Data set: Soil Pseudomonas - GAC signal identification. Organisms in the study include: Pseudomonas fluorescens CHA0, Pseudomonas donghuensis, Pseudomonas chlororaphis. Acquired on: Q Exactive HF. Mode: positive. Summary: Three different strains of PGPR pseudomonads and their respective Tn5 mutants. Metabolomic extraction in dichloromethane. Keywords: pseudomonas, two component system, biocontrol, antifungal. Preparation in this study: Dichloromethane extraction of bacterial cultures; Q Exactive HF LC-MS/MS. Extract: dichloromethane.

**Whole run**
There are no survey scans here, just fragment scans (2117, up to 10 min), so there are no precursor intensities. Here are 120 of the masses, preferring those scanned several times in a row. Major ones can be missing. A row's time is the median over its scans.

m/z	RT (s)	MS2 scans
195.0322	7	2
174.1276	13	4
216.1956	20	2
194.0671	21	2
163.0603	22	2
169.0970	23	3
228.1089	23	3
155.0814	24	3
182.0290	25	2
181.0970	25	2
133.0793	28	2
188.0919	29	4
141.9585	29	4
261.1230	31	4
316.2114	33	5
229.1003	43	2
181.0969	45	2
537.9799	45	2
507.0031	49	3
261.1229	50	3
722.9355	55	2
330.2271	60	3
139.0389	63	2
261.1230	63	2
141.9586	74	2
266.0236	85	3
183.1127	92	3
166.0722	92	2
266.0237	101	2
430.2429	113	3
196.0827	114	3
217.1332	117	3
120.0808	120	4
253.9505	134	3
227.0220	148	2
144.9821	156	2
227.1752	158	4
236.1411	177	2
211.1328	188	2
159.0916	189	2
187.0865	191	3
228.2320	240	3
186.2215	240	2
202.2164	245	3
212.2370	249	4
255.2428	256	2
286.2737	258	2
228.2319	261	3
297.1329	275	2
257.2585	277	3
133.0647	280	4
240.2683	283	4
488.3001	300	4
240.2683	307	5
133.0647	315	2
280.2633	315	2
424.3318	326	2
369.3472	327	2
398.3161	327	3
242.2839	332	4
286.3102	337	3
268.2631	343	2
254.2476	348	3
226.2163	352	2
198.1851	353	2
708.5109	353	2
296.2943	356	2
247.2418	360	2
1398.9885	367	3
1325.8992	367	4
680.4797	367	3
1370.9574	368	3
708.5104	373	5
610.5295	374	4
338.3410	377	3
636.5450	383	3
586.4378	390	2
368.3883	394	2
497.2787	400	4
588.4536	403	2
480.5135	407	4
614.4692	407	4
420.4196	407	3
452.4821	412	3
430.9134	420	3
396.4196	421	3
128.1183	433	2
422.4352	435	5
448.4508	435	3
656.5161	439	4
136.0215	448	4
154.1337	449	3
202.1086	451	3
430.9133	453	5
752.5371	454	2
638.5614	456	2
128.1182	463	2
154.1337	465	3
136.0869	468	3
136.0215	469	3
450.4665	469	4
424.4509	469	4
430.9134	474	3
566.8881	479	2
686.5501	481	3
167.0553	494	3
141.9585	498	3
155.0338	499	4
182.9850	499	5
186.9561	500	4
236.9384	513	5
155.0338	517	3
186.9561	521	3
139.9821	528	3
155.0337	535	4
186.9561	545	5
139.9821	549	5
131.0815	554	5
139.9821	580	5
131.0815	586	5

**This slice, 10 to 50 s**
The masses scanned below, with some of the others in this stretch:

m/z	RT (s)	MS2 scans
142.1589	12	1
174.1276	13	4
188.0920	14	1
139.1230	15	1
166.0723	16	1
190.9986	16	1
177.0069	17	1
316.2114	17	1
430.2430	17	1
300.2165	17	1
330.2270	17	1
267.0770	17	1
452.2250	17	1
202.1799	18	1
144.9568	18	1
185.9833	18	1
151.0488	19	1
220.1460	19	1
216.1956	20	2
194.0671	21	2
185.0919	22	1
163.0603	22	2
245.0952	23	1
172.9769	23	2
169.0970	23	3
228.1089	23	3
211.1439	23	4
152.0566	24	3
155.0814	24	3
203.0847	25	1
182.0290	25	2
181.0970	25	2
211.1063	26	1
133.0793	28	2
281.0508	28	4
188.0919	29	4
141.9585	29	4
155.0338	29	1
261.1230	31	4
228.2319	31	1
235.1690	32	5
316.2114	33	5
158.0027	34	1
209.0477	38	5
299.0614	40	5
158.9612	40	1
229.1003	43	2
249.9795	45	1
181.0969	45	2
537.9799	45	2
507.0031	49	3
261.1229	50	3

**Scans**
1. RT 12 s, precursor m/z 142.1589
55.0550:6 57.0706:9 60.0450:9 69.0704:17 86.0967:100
The ion is C9H20N+.
Annotated peaks:
- 55.0550 = C4H7+ loss of C5H13N
- 57.0706 = C4H9+ loss of C5H11N
- 69.0704 = C5H9+ loss of C4H11N
- 86.0967 = C5H12N+ loss of C4H8

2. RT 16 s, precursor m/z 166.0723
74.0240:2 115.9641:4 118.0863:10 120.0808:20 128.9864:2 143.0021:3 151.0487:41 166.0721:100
Best ion formula, uncertain: C6H8N5O+.
Candidates for C6H7N5O [M+H]+, with the chance of each:
- 10% 8-methoxy-7H-purin-6-amine, COc1nc2ncnc(N)c2[nH]1
- 7% O6-MeG, COc1nc(N)nc2nc[nH]c12
- 6% 6-methoxy-7H-purin-8-amine, COc1ncnc2nc(N)[nH]c12
- 4% COc1nnc(N)c2nc[nH]c12 (in silico)
- 73% other
Annotated peaks:
- 151.0487 = C5H5N5O+•
- 166.0721 = C6H8N5O+ precursor

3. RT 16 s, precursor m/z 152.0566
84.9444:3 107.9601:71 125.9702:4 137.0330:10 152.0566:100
The ion is C5H6N5O+.

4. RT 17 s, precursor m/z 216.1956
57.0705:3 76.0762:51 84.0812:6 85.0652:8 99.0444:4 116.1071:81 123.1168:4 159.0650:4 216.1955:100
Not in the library, but it fragments like 4-Hydroxy-1-(2-hydroxyethyl)-2,2,6,6-tetramethylpiperidine (CC1(C)CC(O)CC(C)(C)N1CCO) offset by +14.0157 = +CH2. Ion C12H26NO2+, neutral C12H25NO2. The link is tentative.
Annotated peaks:
- 57.0705 = C4H9+
- 76.0762 = C3H10NO+
- 84.0812 = C5H10N+
- 85.0652 = C5H9O+
- 116.1071 = C6H14NO+
- 123.1168 = C9H15+
- 216.1955 = C12H26NO2+ precursor

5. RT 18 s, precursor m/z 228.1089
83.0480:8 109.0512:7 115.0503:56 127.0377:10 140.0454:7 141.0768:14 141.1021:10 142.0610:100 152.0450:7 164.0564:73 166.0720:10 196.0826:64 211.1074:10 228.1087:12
C8H14N5O3+; most likely C8H13N5O3 as [M+H]+. No structure assigned.
Annotated peaks:
- 109.0512 = C4H5N4+
- 115.0503 = C4H7N2O2+
- 140.0454 = C5H6N3O2+ loss of C3H8N2O
- 141.0768 = C5H9N4O+ loss of C3H5NO2
- 141.1021 = C7H13N2O+ loss of CHN3O2
- 142.0610 = C5H8N3O2+ loss of C3H6N2O
- 152.0450 = C6H6N3O2+ loss of C2H8N2O
- 164.0564 = C6H6N5O+
- 166.0720 = C6H8N5O+ loss of C2H6O2
- 196.0826 = C7H10N5O2+ loss of CH4O
- 211.1074 = C8H13N5O2+•
- 228.1087 = C8H14N5O3+ precursor

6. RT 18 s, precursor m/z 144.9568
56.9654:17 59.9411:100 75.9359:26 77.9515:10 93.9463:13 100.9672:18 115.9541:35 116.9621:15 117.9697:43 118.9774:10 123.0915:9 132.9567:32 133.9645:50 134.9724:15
Likely inorganic or metal-containing ion.

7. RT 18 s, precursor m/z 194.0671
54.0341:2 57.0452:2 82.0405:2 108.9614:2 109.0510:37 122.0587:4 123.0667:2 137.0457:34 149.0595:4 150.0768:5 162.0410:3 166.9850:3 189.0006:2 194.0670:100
C7H8N5O2+; most likely C7H7N5O2 as [M+H]+. No structure assigned. Likely class: Diazines.
Candidates for C7H7N5O2 [M+H]+, with the chance of each:
- 44% Toxoflavin, Cn1ncnc2c(=O)n(C)c(=O)nc1-2
- 11% Fervenulin, Cn1c(=O)c2ncnnc2n(C)c1=O
- 45% other
Annotated peaks:
- 54.0341 = C3H4N+
- 57.0452 = C2H5N2+
- 82.0405 = C3H4N3+
- 109.0510 = C4H5N4+ loss of C3H3NO2
- 122.0587 = C5H6N4+•
- 123.0667 = C5H7N4+ loss of C2HNO2
- 137.0457 = C5H5N4O+ loss of C2H3NO
- 150.0768 = C6H8N5+ loss of CO2
- 162.0410 = C6H4N5O+ loss of CH4O
- 194.0670 = C7H8N5O2+ precursor

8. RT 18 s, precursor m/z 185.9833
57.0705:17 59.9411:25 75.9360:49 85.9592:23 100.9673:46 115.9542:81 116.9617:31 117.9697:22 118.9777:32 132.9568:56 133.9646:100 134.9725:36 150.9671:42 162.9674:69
Likely inorganic or metal-containing ion.

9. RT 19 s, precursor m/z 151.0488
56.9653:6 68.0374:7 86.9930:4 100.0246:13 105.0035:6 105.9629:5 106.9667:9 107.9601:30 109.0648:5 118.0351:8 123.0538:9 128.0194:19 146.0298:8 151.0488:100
Neutral losses: CO to 123.0538.

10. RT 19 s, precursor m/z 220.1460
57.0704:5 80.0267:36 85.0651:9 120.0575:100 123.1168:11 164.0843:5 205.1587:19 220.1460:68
C11H23ClNO+; most likely C11H22ClNO as [M+H]+. No structure assigned. Likely class: Piperidines.
Candidates for C11H22ClNO [M+H]+, with the chance of each:
- 18% CC1(C)CC(O)CC(C)(C)N1CCCl (in silico)
- 82% other
Annotated peaks:
- 57.0704 = C4H9+
- 80.0267 = C2H7ClN+
- 85.0651 = C5H9O+
- 120.0575 = C5H11ClN+
- 123.1168 = C9H15+
- 164.0843 = C7H15ClNO+ loss of C4H8
- 220.1460 = C11H23ClNO+ precursor

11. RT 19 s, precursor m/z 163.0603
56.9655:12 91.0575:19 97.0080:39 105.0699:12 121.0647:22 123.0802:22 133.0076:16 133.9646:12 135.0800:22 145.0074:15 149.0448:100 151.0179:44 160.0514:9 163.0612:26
Probably not a sample metabolite as such: aluminium adduct ion, AlC5H14NOS+.

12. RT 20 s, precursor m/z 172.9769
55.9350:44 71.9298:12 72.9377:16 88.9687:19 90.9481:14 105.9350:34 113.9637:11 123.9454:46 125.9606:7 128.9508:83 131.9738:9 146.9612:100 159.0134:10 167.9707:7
Likely inorganic or metal-containing ion.

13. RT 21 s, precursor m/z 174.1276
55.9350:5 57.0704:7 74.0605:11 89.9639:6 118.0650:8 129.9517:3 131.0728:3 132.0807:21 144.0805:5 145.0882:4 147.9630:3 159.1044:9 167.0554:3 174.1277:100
C12H16N+; most likely C12H15N as [M+H]+. No structure assigned.
Candidates for C12H15N [M+H]+, with the chance of each:
- 20% 2,2,4-Trimethyl-1,2-dihydroquinoline, CC1=CC(C)(C)Nc2ccccc21
- 80% other
Annotated peaks:
- 57.0704 = C4H9+
- 118.0650 = C8H8N+ loss of C4H8
- 131.0728 = C9H9N+•
- 132.0807 = C9H10N+ loss of C3H6
- 144.0805 = C10H10N+ loss of C2H6
- 145.0882 = C10H11N+•
- 159.1044 = C11H13N+•
- 174.1277 = C12H16N+ precursor

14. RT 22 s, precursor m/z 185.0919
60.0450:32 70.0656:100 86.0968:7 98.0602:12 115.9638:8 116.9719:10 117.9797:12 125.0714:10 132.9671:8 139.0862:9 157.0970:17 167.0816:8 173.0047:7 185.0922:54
The ion is C8H13N2O3+. Likely class: Carboxylic acids and derivatives.
Candidates for C8H12N2O3 [M+H]+, with the chance of each:
- 47% O=C1NC(CO)C(=O)N2CCCC12
- 53% other
Annotated peaks:
- 60.0450 = C2H6NO+
- 70.0656 = C4H8N+
- 86.0968 = C5H12N+ loss of C3HNO3
- 98.0602 = C5H8NO+ loss of C3H5NO2
- 125.0714 = C6H9N2O+ loss of C2H4O2
- 139.0862 = C7H11N2O+ loss of CH2O2
- 157.0970 = C7H13N2O2+ loss of CO
- 167.0816 = C8H11N2O2+ loss of H2O
- 185.0922 = C8H13N2O3+ precursor

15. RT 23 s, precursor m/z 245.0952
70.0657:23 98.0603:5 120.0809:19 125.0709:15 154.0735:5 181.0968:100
C10H17N2O3S+; most likely C10H16N2O3S as [M+H]+. No structure assigned. Likely class: Carboxylic acids and derivatives.
Candidates for C10H16N2O3S [M+H]+, with the chance of each:
- 45% Cyclo(L-Pro-OMet), C[S+]([O-])CCC1NC(=O)C2CCCN2C1=O
- 55% other
Annotated peaks:
- 70.0657 = C4H8N+
- 98.0603 = C5H8NO+
- 120.0809 = C8H10N+
- 125.0709 = C6H9N2O+
- 181.0968 = C9H13N2O2+ loss of CH4OS

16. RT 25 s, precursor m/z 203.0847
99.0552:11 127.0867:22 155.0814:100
The ion is C8H15N2O2S+.
Annotated peaks:
- 99.0552 = C4H7N2O+
- 127.0867 = C6H11N2O+ loss of C2H4OS
- 155.0814 = C7H11N2O2+ loss of CH4S

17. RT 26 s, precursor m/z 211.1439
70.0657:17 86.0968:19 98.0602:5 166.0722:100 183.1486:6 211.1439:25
The ion is C11H19N2O2+.

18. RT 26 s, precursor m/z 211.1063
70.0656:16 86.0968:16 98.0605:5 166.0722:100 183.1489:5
By mass alone: 166.0722 C6H8N5O+, 86.0968 C5H12N+, 70.0656 C4H8N+. Often a marker: 86.0968 (leucine or isoleucine immonium), 70.0656 (proline immonium); isomers are possible.

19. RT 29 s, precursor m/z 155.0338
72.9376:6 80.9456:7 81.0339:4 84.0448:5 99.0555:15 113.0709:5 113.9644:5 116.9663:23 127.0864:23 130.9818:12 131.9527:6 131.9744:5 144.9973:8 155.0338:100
Neutral losses: C2H2O3 to 81.0339. By mass alone: 81.0339 C5H5O+.

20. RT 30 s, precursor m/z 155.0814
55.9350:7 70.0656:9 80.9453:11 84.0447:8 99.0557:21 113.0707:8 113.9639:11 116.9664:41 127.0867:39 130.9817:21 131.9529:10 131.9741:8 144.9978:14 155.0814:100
C7H11N2O2+; most likely C7H10N2O2 as [M+H]+. No structure assigned.

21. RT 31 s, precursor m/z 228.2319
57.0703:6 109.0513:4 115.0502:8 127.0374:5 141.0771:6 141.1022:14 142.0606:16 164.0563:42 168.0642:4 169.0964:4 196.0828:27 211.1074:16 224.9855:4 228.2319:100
Best ion formula, uncertain: C14H30NO+. A better scan would help confirm this. Much of the strong signal is not assigned to this ion.

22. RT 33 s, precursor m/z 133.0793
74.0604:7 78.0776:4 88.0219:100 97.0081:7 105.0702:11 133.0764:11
[M+H]+ of C5H12N2S; best candidate, uncertain: Tetramethylthiourea, CN(C)C(=S)N(C)C. Likely class: Thioureas.
Candidates for C5H12N2S [M+H]+, with the chance of each:
- 53% Tetramethylthiourea, CN(C)C(=S)N(C)C
- 47% other
Annotated peaks:
- 88.0219 = C3H6NS+ loss of C2H7N

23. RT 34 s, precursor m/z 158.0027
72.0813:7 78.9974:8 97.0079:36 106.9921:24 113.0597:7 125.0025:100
Unassigned.

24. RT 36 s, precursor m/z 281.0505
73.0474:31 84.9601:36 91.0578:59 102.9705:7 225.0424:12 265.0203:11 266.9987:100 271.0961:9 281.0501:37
Likely siloxane background ion.

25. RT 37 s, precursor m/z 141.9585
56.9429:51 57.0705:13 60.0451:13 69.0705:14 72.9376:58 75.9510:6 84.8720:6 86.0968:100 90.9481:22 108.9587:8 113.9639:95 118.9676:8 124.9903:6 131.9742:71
Likely inorganic or metal-containing ion.

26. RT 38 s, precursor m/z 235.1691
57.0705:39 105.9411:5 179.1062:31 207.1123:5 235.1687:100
Tentatively 3,5-Ditert-butyl-4-hydroxybenzaldehyde, CC(C)(C)c1cc(C=O)cc(C(C)(C)C)c1O or a related isomer (C15H22O2, [M+H]+).
Candidates for C15H22O2 [M+H]+, with the chance of each:
- 48% 3,5-Ditert-butyl-4-hydroxybenzaldehyde, CC(C)(C)c1cc(C=O)cc(C(C)(C)C)c1O
- 8% 3,5-Di-tert-butylsalicylaldehyde, CC(C)(C)c1cc(C=O)c(O)c(C(C)(C)C)c1
- 44% other
Annotated peaks:
- 57.0705 = C4H9+
- 179.1062 = C11H15O2+ loss of C4H8
- 235.1687 = C15H23O2+ precursor

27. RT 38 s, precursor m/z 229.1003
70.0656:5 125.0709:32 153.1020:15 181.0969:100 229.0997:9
Tentatively cyclo(methionylpropyl), CSCCC1NC(=O)C2CCCN2C1=O or a related isomer (C10H16N2O2S, [M+H]+).
Annotated peaks:
- 70.0656 = C4H8N+
- 125.0709 = C6H9N2O+
- 153.1020 = C8H13N2O+ loss of C2H4OS
- 181.0969 = C9H13N2O2+ loss of CH4S
- 229.0997 = C10H17N2O2S+ precursor

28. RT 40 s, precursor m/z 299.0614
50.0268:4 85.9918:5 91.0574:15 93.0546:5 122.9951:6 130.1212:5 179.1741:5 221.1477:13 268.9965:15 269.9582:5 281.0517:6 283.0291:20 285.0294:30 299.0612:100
Neutral losses: H2O to 281.0517. By mass alone: 93.0546 C3H9O3+.

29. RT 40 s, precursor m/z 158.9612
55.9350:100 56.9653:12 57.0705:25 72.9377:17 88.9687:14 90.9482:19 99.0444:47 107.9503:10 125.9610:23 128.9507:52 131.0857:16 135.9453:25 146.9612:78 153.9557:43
Likely inorganic or metal-containing ion.

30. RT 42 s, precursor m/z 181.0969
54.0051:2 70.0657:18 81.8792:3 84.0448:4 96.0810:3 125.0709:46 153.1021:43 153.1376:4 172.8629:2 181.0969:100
The ion is C9H13N2O2+.
Candidates, with the chance of each:
- 13% O=C1NC(CCO)C(=O)N2CCCC12 as [M+H-H2O]+
- 10% CC=C1NC(=O)C2CCCN2C1=O as [M+H]+
- 77% other
Annotated peaks:
- 70.0657 = C4H8N+
- 84.0448 = C4H6NO+ loss of C5H7NO
- 96.0810 = C6H10N+ loss of C3H3NO2
- 125.0709 = C6H9N2O+ loss of C3H4O
- 153.1021 = C8H13N2O+ loss of CO
- 181.0969 = C9H13N2O2+ precursor

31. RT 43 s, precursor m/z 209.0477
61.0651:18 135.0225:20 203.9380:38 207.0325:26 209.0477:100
Likely inorganic or metal-containing ion. A better scan would help confirm this.

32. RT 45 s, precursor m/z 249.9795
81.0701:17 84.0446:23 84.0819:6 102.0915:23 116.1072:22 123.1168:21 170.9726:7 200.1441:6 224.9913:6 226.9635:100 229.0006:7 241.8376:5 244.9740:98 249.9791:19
Unknown.

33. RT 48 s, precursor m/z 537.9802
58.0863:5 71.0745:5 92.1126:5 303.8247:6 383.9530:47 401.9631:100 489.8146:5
Likely inorganic or metal-containing ion.

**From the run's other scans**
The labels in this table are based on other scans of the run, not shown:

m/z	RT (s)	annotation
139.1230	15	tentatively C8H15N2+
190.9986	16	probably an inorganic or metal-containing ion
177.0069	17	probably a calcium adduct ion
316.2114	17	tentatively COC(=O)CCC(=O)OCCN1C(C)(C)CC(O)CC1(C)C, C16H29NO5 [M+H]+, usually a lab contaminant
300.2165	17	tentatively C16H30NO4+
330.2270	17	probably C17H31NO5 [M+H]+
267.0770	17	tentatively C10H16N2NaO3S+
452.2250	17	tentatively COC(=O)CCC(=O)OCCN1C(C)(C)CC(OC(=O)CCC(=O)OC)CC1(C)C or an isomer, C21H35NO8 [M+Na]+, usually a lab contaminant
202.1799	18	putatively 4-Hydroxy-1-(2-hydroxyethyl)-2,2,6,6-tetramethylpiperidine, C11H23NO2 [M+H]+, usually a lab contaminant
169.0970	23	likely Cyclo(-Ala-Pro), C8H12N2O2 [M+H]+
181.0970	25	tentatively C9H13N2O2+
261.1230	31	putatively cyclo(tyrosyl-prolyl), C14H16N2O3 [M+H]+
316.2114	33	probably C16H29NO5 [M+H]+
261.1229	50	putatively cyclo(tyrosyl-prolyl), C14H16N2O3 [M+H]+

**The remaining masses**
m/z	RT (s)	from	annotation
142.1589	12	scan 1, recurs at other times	C9H20N+ (perhaps background, or a peak's tail)
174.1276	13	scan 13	probably C12H15N [M+H]+
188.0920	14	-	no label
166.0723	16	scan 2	tentatively C6H8N5O+
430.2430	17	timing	probably [M+H]+ of the molecule that gives 452.2250 (C21H35NO8), usually a lab contaminant
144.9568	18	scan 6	probably an inorganic or metal-containing ion
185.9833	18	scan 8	probably an inorganic or metal-containing ion
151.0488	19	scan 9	no label
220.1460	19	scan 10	probably C11H22ClNO [M+H]+
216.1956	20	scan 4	C12H26NO2+
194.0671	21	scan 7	probably C7H7N5O2 [M+H]+
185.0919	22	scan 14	C8H13N2O3+
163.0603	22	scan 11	probably an aluminium adduct ion
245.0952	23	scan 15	probably C10H16N2O3S [M+H]+
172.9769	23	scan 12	probably an inorganic or metal-containing ion
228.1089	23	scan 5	probably C8H13N5O3 [M+H]+
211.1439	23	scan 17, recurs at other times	probably C11H19N2O2+ (perhaps background, or a peak's tail)
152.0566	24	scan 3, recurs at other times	probably C5H6N5O+ (perhaps background, or a peak's tail)
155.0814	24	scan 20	probably C7H10N2O2 [M+H]+
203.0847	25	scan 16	C8H15N2O2S+
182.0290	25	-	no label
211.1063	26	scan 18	no label
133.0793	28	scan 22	tentatively Tetramethylthiourea, C5H12N2S [M+H]+, usually a lab contaminant
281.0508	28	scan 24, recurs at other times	probably a siloxane background ion (perhaps background, or a peak's tail)
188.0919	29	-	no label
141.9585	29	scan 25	probably an inorganic or metal-containing ion
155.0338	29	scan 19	no label
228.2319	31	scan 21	tentatively C14H30NO+ (the spectrum may be mixed)
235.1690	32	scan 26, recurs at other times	tentatively 3,5-Ditert-butyl-4-hydroxybenzaldehyde or an isomer, C15H22O2 [M+H]+, usually a lab contaminant (perhaps background, or a peak's tail)
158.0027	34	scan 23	no label
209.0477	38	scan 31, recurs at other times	probably an inorganic or metal-containing ion (perhaps background, or a peak's tail)
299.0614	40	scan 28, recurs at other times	no label (perhaps background, or a peak's tail)
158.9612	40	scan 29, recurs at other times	probably an inorganic or metal-containing ion (perhaps background, or a peak's tail)
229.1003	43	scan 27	tentatively cyclo(methionylpropyl) or an isomer, C10H16N2O2S [M+H]+
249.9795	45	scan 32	no label
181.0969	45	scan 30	C9H13N2O2+
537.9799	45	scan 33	probably an inorganic or metal-containing ion
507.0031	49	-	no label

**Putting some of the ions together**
- At 17 s, 2 masses probably come from one molecule, tentatively COC(=O)CCC(=O)OCCN1C(C)(C)CC(OC(=O)CCC(=O)OC)CC1(C)C or an isomer (C21H35NO8), usually a lab contaminant: 452.2250 [M+Na]+ and 430.2430 [M+H]+.